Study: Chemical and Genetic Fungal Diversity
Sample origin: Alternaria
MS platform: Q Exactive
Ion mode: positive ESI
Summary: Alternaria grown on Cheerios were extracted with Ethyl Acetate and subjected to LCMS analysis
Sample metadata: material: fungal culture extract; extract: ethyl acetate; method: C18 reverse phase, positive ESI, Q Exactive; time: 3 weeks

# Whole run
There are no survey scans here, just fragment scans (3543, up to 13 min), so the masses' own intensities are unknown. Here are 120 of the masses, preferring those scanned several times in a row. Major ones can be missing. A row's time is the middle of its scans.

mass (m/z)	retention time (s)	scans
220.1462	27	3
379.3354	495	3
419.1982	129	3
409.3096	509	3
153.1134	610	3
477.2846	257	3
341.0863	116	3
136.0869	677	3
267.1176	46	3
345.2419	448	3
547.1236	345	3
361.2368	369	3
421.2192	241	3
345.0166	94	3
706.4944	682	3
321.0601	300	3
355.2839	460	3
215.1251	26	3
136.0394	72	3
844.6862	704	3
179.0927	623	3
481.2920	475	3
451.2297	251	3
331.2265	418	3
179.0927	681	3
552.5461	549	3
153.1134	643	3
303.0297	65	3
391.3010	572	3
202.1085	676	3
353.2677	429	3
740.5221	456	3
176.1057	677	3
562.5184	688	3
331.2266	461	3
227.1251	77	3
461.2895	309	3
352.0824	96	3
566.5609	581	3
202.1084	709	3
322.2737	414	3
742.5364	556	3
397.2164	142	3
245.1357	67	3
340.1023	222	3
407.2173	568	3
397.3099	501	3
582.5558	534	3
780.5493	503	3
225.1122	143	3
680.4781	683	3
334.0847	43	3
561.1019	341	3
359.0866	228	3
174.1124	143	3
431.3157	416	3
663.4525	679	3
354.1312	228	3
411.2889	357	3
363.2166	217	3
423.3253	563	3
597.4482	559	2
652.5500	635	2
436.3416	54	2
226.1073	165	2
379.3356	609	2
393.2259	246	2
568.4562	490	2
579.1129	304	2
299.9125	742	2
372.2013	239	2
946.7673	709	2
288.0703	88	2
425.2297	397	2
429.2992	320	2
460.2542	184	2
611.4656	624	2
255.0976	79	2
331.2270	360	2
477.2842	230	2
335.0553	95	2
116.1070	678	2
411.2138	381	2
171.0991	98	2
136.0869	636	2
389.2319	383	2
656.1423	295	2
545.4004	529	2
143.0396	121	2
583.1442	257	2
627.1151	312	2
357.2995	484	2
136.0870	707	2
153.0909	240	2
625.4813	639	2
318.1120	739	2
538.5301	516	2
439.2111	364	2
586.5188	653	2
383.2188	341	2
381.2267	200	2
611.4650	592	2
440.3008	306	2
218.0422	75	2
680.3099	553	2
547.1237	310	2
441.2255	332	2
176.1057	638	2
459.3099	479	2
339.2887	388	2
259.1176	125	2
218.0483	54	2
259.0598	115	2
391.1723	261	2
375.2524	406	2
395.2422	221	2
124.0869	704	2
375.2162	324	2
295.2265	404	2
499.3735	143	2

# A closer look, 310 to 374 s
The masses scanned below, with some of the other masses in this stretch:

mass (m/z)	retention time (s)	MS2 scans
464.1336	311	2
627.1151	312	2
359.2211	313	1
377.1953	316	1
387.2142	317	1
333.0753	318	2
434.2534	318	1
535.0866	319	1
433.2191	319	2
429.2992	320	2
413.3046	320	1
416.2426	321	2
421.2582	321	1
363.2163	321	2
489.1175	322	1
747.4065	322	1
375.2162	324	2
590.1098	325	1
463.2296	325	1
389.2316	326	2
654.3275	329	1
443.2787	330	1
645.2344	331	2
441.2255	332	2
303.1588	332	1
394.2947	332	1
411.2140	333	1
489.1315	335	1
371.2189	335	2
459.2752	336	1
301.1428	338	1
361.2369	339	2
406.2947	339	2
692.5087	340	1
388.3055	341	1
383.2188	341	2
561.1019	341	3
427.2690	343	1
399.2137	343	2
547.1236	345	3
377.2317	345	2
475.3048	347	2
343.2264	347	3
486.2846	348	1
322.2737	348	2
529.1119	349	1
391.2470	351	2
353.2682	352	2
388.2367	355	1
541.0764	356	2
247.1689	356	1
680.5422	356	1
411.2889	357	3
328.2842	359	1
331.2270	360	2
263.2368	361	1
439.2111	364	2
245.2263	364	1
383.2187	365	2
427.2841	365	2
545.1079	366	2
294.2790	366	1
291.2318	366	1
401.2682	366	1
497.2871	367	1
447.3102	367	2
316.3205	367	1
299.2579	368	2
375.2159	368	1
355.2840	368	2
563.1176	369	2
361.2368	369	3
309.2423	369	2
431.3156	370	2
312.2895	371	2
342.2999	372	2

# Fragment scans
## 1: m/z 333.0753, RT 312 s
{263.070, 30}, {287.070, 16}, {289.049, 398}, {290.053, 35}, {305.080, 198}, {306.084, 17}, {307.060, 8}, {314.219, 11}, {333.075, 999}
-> Composition C20H13O5+; not identified further. (p = 0.98)

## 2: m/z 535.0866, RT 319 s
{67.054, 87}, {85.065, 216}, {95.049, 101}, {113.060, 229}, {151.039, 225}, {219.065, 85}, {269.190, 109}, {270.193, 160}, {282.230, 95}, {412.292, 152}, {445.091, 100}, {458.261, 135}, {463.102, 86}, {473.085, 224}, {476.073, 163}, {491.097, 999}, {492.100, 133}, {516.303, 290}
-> Neutral losses: CO2 to 491.097. Fragments with one fitting formula: 113.060 C6H9O2+, 95.049 C6H7O+, 85.065 C5H9O+, 67.054 C5H7+. Formula candidates: C27H19O12+ 0.48. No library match.

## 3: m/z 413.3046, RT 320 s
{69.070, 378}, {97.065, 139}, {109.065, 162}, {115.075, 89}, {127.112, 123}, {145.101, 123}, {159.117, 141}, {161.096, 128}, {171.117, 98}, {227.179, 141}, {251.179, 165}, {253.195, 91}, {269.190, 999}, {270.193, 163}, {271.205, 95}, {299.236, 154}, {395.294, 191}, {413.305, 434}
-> Fragments: 395.294 C27H39O2+, 269.190 C19H25O+, 251.179 C19H23+, 69.070 C5H9+. Composition C27H41O3+; not identified further. (p = 1.00)

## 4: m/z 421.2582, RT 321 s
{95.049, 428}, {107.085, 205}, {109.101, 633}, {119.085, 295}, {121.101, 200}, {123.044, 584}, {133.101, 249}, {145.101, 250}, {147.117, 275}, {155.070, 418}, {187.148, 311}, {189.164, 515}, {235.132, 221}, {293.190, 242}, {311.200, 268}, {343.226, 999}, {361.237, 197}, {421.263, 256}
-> Assigned ions: 343.226 C22H31O3+, 189.164 C14H21+, 155.070 C8H11O3+, 123.044 C7H7O2+, 109.101 C8H13+, 95.049 C6H7O+. Tentative composition C24H37O6+. (p = 0.77)

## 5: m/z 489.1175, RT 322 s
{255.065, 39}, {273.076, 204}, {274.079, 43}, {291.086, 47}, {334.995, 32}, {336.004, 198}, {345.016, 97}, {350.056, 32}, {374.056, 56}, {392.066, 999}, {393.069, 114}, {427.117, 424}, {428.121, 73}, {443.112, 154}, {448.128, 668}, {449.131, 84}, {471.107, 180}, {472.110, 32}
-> Neutral losses: H2O to 471.107, CH2O2 to 443.112. No formula scored well. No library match.

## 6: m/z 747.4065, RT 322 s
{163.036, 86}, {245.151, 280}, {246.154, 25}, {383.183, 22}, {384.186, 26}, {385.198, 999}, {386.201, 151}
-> Fragments: 385.198 C21H30NaO5+, 245.151 C14H22NaO2+, 163.036 C7H8NaO3+. Composition C42H60NaO10+; not identified further. (p = 0.97) Class: Naphthopyrans.

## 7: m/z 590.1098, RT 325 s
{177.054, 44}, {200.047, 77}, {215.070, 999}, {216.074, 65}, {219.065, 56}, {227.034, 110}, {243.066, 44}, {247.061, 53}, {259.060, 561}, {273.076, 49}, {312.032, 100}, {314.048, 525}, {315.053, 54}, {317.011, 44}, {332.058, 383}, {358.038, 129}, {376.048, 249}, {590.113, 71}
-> Formula candidates: C21H24N3O17+ 0.12. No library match.

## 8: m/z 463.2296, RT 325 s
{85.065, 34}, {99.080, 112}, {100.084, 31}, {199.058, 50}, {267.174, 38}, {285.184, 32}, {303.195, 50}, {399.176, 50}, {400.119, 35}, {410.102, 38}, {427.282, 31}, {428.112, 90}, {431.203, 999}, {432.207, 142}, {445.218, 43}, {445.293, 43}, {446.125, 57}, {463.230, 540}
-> Fragment formulas: 431.203 C22H32NaO7+, 199.058 C7H12NaO5+, 99.080 C6H11O+. C23H36NaO8+; most likely C23H36O8 as [M+Na]+. No structure assigned. (p = 0.95)

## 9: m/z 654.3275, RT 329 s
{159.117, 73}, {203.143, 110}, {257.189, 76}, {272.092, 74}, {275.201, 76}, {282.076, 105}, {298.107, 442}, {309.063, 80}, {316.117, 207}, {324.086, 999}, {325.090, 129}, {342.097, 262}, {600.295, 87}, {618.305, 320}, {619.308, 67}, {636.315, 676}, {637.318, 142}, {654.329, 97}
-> Fragments: 636.315 C36H46NO9+, 324.086 C18H14NO5+, 298.107 C17H16NO4+. C36H48NO10+; most likely C36H47NO10 as [M+H]+. No structure assigned. (p = 0.96) Class: Naphthalenes.

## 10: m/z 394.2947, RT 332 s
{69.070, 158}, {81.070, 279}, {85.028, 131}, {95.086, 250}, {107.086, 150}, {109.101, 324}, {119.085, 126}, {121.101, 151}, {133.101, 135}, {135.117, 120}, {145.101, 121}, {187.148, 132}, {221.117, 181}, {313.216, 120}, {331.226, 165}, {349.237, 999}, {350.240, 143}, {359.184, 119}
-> Peaks explained: 349.237 C21H33O4+, 109.101 C8H13+, 81.070 C6H9+. Tentative composition C23H40NO4+. (p = 0.77)

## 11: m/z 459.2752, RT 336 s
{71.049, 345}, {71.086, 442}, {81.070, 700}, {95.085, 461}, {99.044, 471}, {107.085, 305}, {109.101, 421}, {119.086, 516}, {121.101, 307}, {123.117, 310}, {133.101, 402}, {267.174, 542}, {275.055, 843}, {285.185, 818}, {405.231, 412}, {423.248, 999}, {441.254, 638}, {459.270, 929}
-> Fragments with one fitting formula: 119.086 C9H11+, 99.044 C5H7O2+, 95.085 C7H11+, 81.070 C6H9+, 71.086 C5H11+. No formula scored well. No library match.

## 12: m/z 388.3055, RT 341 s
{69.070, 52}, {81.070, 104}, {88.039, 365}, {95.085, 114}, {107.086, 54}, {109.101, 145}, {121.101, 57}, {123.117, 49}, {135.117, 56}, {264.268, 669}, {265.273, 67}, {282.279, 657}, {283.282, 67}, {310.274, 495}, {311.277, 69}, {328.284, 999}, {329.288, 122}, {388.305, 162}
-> Fragment formulas: 328.284 C19H38NO3+, 310.274 C19H36NO2+, 282.279 C18H36NO+, 264.268 C18H34N+. C21H42NO5+; most likely C21H41NO5 as [M+H]+. No structure assigned. (p = 0.80)

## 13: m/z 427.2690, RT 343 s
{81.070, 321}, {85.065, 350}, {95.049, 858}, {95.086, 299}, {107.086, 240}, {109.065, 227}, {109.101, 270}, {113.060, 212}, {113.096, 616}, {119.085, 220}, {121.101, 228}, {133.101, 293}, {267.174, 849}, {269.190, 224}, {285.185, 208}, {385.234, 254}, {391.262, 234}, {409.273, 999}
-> Fragments with one fitting formula: 113.096 C7H13O+, 95.086 C7H11+, 95.049 C6H7O+, 85.065 C5H9O+, 81.070 C6H9+. No formula scored well. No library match.

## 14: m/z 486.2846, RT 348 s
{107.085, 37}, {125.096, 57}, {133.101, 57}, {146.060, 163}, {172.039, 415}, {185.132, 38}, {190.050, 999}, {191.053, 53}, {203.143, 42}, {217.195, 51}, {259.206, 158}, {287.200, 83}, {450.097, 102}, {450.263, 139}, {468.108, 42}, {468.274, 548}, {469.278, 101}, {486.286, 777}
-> Fragments: 468.274 C28H38NO5+, 450.263 C28H36NO4+, 259.206 C18H27O+, 190.050 C10H8NO3+, 172.039 C10H6NO2+, 146.060 C9H8NO+. Tentative composition C28H40NO6+. (p = 0.81)

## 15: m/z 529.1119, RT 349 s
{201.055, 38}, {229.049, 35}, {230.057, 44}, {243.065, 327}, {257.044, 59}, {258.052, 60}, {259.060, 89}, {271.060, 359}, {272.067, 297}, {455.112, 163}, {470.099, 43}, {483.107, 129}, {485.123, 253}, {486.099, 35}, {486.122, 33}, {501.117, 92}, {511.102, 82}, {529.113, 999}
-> Assigned ions: 485.123 C28H21O8+, 271.060 C15H11O5+, 243.065 C14H11O4+. Composition C29H21O10+; not identified further. (p = 1.00)

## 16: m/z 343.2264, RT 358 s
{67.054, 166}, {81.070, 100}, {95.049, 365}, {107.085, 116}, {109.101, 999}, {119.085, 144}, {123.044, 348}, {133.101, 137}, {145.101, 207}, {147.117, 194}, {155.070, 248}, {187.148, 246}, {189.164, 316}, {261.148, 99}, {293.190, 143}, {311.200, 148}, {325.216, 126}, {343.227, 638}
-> Peaks explained: 189.164 C14H21+, 187.148 C14H19+, 155.070 C8H11O3+, 123.044 C7H7O2+, 109.101 C8H13+, 95.049 C6H7O+. Composition C22H31O3+; not identified further. (p = 1.00) Class: Prenol lipids.

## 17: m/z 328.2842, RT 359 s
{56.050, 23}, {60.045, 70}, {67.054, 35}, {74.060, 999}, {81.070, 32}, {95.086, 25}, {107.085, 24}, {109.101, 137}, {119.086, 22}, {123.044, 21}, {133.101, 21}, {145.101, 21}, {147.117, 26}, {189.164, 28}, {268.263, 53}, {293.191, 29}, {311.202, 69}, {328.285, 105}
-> Assigned ions: 109.101 C8H13+, 74.060 C3H8NO+, 60.045 C2H6NO+. Composition C19H38NO3+; not identified further. (p = 0.99)

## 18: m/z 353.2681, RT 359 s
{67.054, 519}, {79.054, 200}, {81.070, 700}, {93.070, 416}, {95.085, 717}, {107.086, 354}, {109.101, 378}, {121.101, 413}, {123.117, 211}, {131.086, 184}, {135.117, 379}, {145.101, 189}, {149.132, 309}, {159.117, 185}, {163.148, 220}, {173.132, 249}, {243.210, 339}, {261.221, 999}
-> Assigned ions: 261.221 C18H29O+, 95.085 C7H11+. [M+H]+ of MG 18:3, C21H36O4. (p = 0.93)

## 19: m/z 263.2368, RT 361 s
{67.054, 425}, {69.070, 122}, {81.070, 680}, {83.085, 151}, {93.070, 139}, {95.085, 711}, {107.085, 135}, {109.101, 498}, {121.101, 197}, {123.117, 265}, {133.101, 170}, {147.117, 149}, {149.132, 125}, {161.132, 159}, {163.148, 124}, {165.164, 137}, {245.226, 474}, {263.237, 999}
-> Assigned ions: 245.226 C18H29+, 123.117 C9H15+, 109.101 C8H13+, 95.085 C7H11+, 81.070 C6H9+, 67.054 C5H7+. Composition C18H31O+; not identified further. (p = 1.00) Class: Fatty Acyls.

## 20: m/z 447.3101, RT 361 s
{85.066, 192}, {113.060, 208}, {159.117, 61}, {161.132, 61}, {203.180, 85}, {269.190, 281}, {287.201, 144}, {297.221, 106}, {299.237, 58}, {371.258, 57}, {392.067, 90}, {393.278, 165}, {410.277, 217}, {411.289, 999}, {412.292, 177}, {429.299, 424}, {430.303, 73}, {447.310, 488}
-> Fragments: 429.299 C27H41O4+, 411.289 C27H39O3+, 269.190 C19H25O+. Composition C27H43O5+; not identified further. (p = 1.00)

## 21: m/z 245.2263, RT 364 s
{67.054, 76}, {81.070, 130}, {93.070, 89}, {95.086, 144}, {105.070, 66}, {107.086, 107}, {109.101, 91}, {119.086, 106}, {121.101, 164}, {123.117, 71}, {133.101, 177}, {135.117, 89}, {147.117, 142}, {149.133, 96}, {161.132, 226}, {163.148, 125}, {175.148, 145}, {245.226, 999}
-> Assigned ions: 175.148 C13H19+, 161.132 C12H17+, 147.117 C11H15+, 133.101 C10H13+, 95.086 C7H11+, 81.070 C6H9+. Composition C18H29+; not identified further. (p = 1.00)

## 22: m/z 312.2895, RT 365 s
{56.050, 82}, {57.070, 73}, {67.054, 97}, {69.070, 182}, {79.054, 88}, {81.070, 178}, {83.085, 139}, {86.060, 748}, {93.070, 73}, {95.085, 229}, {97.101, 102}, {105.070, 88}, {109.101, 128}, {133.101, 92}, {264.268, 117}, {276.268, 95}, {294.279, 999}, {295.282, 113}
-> Neutral losses: H2O to 294.279. Peaks explained: 294.279 C19H36NO+, 95.085 C7H11+, 86.060 C4H8NO+, 69.070 C5H9+. Tentatively the lipid SPB 19:2;O2 (C19H37NO2, [M+H]+). (p = 0.88)

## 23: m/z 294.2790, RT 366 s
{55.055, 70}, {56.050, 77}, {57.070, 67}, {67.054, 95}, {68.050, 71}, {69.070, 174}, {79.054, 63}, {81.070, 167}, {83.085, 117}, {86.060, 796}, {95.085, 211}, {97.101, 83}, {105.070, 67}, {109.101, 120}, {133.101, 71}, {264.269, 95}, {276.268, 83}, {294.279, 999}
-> Comes out with scan 22, and the two masses fit one molecule, C19H37NO2, as [M+H]+ there and [M+H-H2O]+ here. So this ion is probably C19H36NO+.

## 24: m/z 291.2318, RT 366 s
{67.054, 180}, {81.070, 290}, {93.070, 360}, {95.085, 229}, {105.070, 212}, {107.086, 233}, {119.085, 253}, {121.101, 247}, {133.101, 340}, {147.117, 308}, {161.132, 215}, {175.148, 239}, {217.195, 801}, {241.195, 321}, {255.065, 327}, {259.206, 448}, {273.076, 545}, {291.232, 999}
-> Fragments: 259.206 C18H27O+, 217.195 C16H25+, 133.101 C10H13+, 93.070 C7H9+. Composition C19H31O2+; not identified further. (p = 1.00)

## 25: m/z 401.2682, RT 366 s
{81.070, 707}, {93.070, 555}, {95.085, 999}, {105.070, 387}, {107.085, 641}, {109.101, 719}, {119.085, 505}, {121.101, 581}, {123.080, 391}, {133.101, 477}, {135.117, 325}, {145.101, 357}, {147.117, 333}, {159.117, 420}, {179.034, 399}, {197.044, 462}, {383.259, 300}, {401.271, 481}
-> Assigned ions: 109.101 C8H13+, 95.085 C7H11+, 81.070 C6H9+. Composition C25H37O4+; not identified further. (p = 1.00)

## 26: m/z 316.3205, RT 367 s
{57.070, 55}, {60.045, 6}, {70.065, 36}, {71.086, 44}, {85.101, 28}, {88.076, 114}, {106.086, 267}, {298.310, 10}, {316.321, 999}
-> Peaks explained: 85.101 C6H13+, 71.086 C5H11+, 57.070 C4H9+. Composition C19H42NO2+; not identified further. (p = 1.00)

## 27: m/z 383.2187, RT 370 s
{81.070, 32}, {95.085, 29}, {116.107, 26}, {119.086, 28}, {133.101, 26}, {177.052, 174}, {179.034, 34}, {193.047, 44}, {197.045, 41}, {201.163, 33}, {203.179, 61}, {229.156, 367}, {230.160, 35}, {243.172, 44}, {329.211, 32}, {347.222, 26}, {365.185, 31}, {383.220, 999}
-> Assigned product ions: 229.156 C14H22NaO+, 203.179 C15H23+, 177.052 C8H10NaO3+. C22H32NaO4+; most likely C22H32O4 as [M+Na]+. No structure assigned. (p = 0.93)

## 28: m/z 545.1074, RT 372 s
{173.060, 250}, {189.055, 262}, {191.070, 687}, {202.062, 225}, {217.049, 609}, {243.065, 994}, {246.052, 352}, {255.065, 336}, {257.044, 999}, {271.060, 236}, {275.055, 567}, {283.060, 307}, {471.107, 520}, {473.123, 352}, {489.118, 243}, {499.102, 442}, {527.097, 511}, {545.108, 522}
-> Fragment formulas: 257.044 C14H9O5+, 243.065 C14H11O4+, 217.049 C12H9O4+, 191.070 C11H11O3+. Composition C29H21O11+; not identified further. (p = 1.00)

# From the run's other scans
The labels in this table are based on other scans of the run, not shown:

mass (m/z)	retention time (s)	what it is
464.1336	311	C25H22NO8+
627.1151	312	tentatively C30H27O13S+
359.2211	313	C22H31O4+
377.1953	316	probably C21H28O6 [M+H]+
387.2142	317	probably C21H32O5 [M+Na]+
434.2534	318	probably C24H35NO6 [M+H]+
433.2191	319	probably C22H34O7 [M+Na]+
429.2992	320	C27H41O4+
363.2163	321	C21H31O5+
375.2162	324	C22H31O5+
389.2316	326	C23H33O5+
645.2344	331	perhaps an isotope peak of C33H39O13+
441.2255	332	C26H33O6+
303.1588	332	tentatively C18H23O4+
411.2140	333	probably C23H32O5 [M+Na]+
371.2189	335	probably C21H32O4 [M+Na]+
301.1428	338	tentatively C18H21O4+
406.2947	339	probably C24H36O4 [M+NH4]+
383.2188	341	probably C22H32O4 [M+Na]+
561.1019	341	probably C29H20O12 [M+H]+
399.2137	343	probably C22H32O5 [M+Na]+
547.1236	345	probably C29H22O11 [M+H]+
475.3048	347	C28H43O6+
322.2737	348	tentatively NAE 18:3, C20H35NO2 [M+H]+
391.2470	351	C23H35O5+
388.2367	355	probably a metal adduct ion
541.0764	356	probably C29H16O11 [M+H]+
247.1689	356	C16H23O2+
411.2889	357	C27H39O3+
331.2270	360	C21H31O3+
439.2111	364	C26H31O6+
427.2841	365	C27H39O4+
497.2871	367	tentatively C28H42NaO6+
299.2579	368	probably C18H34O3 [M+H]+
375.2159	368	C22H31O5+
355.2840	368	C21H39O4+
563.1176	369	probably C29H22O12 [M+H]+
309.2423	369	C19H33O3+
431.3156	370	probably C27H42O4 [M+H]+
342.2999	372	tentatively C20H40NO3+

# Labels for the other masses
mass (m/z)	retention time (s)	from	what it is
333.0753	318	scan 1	C20H13O5+
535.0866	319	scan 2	unassigned
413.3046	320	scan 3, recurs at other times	C27H41O3+ (perhaps background, or a peak's tail)
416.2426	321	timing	probably [M+H-H2O]+ of the molecule that gives 434.2534 (C24H35NO6)
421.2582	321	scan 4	tentatively C24H37O6+
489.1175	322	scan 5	unassigned
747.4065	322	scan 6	C42H60NaO10+
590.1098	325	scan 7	unassigned
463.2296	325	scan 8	probably C23H36O8 [M+Na]+
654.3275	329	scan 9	probably C36H47NO10 [M+H]+
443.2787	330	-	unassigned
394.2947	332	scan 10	tentatively C23H40NO4+
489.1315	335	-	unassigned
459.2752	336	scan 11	unassigned
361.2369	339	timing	probably [M+H]+ of the molecule that gives 383.2188 (C22H32O4)
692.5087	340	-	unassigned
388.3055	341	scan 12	probably C21H41NO5 [M+H]+
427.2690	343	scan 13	unassigned
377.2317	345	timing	probably [M+H]+ of the molecule that gives 399.2137 (C22H32O5)
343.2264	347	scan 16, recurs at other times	C22H31O3+ (perhaps background, or a peak's tail)
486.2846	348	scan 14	tentatively C28H40NO6+
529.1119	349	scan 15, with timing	probably [M+H-H2O]+ of the molecule that gives 547.1236 (C29H22O11)
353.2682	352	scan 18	MG 18:3, C21H36O4 [M+H]+
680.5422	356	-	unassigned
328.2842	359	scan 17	C19H38NO3+
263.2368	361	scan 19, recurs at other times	C18H31O+ (perhaps background, or a peak's tail)
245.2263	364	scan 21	C18H29+
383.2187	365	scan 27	probably C22H32O4 [M+Na]+
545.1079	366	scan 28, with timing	probably [M+H-H2O]+ of the molecule that gives 563.1176 (C29H22O12)
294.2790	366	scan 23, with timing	probably [M+H-H2O]+ of the molecule that gives 312.2895 (tentatively SPB 19:2;O2)
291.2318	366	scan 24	C19H31O2+
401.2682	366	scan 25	C25H37O4+
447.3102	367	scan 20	C27H43O5+
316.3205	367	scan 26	C19H42NO2+
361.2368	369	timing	probably [M+H]+ of the molecule that gives 383.2187 (C22H32O4)
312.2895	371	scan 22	tentatively SPB 19:2;O2, C19H37NO2 [M+H]+

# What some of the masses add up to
- At 318 s, 2 masses probably come from one molecule, C24H35NO6: 434.2534 [M+H]+ and 416.2426 [M+H-H2O]+.
- At 341 s, 2 masses probably come from one molecule, C22H32O4: 383.2188 [M+Na]+ and 361.2369 [M+H]+.
- At 343 s, 2 masses probably come from one molecule, C22H32O5: 399.2137 [M+Na]+ and 377.2317 [M+H]+.
- At 345 s, 2 masses probably come from one molecule, C29H22O11: 547.1236 [M+H]+ and 529.1119 [M+H-H2O]+.
- At 365 s, 2 masses probably come from one molecule, C22H32O4: 383.2187 [M+Na]+ and 361.2368 [M+H]+.
- At 369 s, 2 masses probably come from one molecule, C29H22O12: 563.1176 [M+H]+ and 545.1079 [M+H-H2O]+.
- At 371 s, 2 masses probably come from one molecule, tentatively SPB 19:2;O2 (C19H37NO2): 312.2895 [M+H]+ and 294.2790 [M+H-H2O]+.